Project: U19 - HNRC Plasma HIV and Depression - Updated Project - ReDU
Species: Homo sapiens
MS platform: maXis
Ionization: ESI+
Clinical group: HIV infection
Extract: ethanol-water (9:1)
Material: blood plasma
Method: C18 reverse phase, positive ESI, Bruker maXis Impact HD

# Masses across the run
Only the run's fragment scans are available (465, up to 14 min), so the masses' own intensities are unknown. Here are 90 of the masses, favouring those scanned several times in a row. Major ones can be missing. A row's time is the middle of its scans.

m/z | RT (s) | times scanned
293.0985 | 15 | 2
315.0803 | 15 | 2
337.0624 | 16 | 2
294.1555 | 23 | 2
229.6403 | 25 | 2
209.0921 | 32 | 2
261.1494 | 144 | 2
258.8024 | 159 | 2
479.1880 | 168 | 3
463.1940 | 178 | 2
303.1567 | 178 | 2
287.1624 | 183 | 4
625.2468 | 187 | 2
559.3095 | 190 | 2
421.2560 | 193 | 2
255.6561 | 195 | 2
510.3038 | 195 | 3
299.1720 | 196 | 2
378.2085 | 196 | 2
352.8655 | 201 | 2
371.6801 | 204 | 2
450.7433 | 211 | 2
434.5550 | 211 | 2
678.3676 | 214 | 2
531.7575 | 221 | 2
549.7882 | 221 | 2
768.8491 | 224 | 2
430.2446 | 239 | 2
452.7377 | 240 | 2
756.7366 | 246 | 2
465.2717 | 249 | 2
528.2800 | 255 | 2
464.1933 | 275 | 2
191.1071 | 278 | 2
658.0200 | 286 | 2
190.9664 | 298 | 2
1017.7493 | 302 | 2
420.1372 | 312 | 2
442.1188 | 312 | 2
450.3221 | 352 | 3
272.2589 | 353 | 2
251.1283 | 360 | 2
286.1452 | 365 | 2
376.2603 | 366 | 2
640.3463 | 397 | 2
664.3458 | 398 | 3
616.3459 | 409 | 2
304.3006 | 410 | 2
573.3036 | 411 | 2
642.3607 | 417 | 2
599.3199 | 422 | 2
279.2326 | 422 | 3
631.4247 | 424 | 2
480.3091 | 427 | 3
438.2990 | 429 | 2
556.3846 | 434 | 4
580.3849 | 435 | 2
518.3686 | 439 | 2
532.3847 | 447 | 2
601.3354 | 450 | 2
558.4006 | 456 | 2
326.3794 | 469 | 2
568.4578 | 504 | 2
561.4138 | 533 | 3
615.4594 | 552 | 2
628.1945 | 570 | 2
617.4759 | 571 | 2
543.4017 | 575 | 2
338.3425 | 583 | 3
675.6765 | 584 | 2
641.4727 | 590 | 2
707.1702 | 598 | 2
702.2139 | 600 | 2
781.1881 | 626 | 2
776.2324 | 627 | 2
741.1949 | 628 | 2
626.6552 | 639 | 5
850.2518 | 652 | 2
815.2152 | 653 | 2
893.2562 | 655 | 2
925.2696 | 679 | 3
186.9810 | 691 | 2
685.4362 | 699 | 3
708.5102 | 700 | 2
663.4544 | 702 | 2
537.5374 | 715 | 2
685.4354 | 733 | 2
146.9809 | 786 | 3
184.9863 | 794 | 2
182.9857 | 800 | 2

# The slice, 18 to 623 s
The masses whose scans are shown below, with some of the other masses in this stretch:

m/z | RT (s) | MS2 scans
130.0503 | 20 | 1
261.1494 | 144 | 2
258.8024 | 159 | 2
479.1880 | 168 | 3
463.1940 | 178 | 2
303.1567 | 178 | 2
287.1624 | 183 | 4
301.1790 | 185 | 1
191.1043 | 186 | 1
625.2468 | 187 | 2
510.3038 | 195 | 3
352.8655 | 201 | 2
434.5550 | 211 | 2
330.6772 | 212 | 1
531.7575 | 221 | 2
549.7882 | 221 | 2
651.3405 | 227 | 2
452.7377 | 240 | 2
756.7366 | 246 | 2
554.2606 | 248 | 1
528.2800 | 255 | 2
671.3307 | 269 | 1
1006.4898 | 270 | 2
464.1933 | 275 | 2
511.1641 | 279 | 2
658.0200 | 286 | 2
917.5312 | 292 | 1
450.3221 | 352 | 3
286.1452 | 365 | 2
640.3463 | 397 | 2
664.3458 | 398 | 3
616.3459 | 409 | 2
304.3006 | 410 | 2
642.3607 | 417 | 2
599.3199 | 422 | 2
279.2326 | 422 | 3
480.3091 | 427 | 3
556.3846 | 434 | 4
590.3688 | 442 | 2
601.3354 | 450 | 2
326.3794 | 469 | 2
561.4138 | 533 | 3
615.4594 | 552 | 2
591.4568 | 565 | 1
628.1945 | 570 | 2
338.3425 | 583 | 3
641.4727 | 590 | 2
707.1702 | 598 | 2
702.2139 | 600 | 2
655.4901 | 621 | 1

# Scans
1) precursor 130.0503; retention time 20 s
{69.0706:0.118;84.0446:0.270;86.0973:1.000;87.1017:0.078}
Ion formula probably C5H8NO3+. Some main peaks are unassigned, so the spectrum may be mixed.

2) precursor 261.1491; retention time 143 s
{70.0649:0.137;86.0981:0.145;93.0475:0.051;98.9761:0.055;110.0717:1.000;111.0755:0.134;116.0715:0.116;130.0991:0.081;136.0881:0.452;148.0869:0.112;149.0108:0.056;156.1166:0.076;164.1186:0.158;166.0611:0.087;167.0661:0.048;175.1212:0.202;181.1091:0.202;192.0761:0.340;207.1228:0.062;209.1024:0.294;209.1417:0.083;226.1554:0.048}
Low-mass fragments fit 110.0717 C5H8N3+, 70.0649 C4H8N+. Often a marker: 110.0717 (histidine immonium); isomers are possible.

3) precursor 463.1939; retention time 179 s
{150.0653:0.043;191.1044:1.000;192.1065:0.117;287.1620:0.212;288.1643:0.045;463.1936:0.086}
[M+H]+ of C20H26N6O7; a weak lead is abacavir 5'-glucuronide, Nc1nc(NC2CC2)c2ncn(C3C=CC(COC4OC(C(=O)O)C(O)C(O)C4O)C3)c2n1 or something close to it. Likely class: Purine nucleosides.

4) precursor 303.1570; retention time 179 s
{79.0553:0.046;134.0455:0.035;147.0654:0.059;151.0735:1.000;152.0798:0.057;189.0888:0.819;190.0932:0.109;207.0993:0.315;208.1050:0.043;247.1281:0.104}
Assigned product ions: 207.0993 C8H11N6O+, 189.0888 C8H9N6+, 79.0553 C6H7+. C14H19N6O2+; most likely C14H18N6O2 as [M+H]+. No structure assigned. Likely class: Nucleoside and nucleotide analogues.

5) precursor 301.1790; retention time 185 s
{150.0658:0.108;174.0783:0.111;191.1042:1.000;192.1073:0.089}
Formula candidates: C15H21N6O+ 0.10. Low-mass fragments fit 174.0783 C8H8N5+.

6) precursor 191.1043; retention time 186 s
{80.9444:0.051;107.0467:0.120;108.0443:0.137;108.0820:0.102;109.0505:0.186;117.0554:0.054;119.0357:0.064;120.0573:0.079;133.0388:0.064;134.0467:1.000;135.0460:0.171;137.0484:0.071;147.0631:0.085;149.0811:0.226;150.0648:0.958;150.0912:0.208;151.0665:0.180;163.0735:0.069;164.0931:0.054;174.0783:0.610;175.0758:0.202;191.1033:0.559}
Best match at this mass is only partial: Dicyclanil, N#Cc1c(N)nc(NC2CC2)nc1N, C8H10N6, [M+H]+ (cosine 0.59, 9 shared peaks). Formula candidates: C8H11N6+ 0.74. If right, neutral C8H10N6, [M+H]+. Neutral losses: NH3 to 174.0783. Low-mass fragments fit 174.0783 C8H8N5+, 134.0467 C5H4N5+, 119.0357 C5H3N4+.

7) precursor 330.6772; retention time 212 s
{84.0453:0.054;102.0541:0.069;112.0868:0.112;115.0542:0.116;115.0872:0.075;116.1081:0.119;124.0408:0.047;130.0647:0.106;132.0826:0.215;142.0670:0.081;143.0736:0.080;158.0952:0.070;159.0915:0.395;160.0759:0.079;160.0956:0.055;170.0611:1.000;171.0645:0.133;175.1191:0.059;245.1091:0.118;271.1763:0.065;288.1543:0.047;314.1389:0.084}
Low-mass fragments fit 116.1081 C6H14NO+, 115.0872 C5H11N2O+, 115.0542 C9H7+, 112.0868 C5H10N3+, 84.0453 C4H6NO+.

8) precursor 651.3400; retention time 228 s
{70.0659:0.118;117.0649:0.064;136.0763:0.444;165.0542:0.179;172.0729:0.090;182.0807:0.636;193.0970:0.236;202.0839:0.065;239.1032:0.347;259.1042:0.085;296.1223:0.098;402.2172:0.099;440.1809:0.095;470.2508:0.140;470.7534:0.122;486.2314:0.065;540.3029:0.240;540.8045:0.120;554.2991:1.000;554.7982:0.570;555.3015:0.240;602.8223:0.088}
Low-mass fragments fit 136.0763 C8H10NO+, 70.0659 C4H8N+. Often a marker: 136.0763 (tyrosine immonium); isomers are possible.

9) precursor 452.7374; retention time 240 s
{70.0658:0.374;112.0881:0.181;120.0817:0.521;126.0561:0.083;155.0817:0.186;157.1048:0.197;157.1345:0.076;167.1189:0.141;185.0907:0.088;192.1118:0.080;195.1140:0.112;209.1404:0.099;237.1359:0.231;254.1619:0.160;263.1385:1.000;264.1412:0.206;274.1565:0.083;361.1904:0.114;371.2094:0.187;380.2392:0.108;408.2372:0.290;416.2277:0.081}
Low-mass fragments fit 167.1189 C9H15N2O+, 157.1345 C8H17N2O+, 126.0561 C6H8NO2+, 120.0817 C8H10N+, 70.0658 C4H8N+. Often a marker: 120.0817 (phenylalanine immonium), 70.0658 (proline immonium); isomers are possible.

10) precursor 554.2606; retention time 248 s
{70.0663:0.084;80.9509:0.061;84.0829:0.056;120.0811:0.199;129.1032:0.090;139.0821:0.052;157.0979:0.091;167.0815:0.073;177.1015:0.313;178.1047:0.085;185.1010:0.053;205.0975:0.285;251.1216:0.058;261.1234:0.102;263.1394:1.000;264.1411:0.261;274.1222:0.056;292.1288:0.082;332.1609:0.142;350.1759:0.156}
Assigned ions: 350.1759 C22H24NO3+, 332.1609 C17H22N3O4+, 263.1394 C14H19N2O3+, 205.0975 C11H13N2O2+, 157.0979 C7H13N2O2+, 120.0811 C8H10N+. [M+H]+ of C28H35N5O7; probably NCC(=O)NC(Cc1ccccc1)C(=O)NC(CO)C(=O)N1CCCC1C(=O)NC(Cc1ccccc1)C(=O)O or a near isomer. Likely class: Polypeptides.

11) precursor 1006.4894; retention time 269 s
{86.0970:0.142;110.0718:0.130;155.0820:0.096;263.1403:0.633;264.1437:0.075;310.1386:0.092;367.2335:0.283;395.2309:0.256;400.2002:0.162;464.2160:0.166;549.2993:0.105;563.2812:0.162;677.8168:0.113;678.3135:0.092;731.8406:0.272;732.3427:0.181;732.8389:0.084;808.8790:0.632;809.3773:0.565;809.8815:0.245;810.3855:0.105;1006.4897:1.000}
Low-mass fragments fit 155.0820 C7H11N2O2+, 110.0718 C5H8N3+, 86.0970 C5H12N+. Often a marker: 110.0718 (histidine immonium), 86.0970 (leucine or isoleucine immonium); isomers are possible.

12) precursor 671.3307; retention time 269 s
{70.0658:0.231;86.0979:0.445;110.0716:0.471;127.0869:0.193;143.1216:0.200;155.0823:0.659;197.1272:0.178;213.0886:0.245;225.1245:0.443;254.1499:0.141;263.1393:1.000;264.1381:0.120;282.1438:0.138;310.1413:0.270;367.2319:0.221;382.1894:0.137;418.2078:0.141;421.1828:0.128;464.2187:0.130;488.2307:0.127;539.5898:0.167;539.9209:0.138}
Low-mass fragments fit 155.0823 C7H11N2O2+, 110.0716 C5H8N3+, 70.0658 C4H8N+. Often a marker: 110.0716 (histidine immonium), 70.0658 (proline immonium); isomers are possible.

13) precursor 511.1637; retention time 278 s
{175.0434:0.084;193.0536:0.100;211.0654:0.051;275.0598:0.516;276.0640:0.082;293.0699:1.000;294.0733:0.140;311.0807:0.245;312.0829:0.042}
Formula candidates: C23H28N4NaO6S+ 0.11.

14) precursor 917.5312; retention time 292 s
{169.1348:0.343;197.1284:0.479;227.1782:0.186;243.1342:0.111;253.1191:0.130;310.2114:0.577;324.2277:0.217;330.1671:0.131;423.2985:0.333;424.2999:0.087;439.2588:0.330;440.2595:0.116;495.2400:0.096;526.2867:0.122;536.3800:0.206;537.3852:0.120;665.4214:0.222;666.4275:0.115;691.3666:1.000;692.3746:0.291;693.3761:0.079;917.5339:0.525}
Assigned product ions: 330.1671 C14H24N3O6+, 253.1191 C12H17N2O4+, 243.1342 C11H19N2O4+, 169.1348 C9H17N2O+. Ion formula probably C45H73N8O12+.

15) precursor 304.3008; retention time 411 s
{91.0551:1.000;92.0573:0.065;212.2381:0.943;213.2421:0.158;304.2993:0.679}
Formula candidates: C21H38N+ 0.88. Assuming C21H38N+: peaks explained: 212.2381 C14H30N+, 91.0551 C7H7+.

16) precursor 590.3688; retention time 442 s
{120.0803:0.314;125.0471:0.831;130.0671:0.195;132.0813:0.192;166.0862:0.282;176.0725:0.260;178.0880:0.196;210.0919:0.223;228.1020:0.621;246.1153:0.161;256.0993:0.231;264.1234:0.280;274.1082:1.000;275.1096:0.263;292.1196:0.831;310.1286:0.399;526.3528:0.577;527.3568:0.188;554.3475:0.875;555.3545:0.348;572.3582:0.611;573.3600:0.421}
Fragments: 292.1196 C15H18NO5+, 274.1082 C15H16NO4+, 228.1020 C14H14NO2+. Ion formula probably C33H52NO8+.

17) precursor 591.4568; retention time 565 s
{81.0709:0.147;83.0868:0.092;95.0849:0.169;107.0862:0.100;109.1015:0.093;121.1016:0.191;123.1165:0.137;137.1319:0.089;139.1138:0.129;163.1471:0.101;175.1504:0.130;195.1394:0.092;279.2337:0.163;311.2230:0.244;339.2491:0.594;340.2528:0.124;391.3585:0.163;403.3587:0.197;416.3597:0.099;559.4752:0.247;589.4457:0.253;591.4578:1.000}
Low-mass fragments fit 121.1016 C9H13+, 109.1015 C8H13+, 107.0862 C8H11+, 81.0709 C6H9+.

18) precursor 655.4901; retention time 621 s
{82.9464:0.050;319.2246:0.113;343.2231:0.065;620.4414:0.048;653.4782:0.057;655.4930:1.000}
Ion formula probably C39H68NaO6+. A better scan would help confirm this.

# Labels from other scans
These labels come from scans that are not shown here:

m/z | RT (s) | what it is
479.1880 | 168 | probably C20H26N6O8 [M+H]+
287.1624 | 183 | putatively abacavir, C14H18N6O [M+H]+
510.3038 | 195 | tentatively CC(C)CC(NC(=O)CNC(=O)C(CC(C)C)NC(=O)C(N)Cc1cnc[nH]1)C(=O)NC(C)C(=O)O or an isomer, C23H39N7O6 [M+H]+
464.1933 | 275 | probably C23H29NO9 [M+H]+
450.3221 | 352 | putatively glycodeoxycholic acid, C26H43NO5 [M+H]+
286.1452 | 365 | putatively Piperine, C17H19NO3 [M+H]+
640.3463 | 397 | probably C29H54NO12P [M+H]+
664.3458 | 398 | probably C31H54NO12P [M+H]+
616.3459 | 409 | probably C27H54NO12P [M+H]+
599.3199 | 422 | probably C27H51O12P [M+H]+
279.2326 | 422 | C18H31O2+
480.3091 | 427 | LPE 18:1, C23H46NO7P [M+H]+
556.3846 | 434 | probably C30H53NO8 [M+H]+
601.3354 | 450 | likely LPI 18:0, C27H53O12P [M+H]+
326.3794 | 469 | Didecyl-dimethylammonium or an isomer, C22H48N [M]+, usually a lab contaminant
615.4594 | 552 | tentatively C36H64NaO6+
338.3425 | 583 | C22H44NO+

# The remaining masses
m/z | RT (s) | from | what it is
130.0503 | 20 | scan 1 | tentatively C5H8NO3+ (the spectrum may be mixed)
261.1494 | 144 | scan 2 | unknown
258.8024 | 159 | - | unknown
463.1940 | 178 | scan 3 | tentatively abacavir 5'-glucuronide or an isomer, C20H26N6O7 [M+H]+
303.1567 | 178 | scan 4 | probably C14H18N6O2 [M+H]+
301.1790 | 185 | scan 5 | unknown
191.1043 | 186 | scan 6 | unknown
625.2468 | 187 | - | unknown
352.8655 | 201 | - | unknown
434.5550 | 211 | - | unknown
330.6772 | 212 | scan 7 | unknown
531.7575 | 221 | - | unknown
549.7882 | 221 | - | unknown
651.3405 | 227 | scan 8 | unknown
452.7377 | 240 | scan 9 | unknown
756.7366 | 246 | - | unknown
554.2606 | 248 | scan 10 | likely NCC(=O)NC(Cc1ccccc1)C(=O)NC(CO)C(=O)N1CCCC1C(=O)NC(Cc1ccccc1)C(=O)O or an isomer, C28H35N5O7 [M+H]+
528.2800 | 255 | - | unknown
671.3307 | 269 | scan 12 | unknown
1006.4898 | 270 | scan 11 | unknown
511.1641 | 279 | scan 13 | unknown
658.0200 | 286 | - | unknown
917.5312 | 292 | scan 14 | tentatively C45H73N8O12+
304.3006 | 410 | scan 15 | unknown
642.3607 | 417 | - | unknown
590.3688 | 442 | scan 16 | tentatively C33H52NO8+
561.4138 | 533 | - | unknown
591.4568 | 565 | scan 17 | unknown
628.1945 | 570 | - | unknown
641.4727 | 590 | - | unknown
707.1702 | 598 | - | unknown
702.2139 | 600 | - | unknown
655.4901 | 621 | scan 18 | tentatively C39H68NaO6+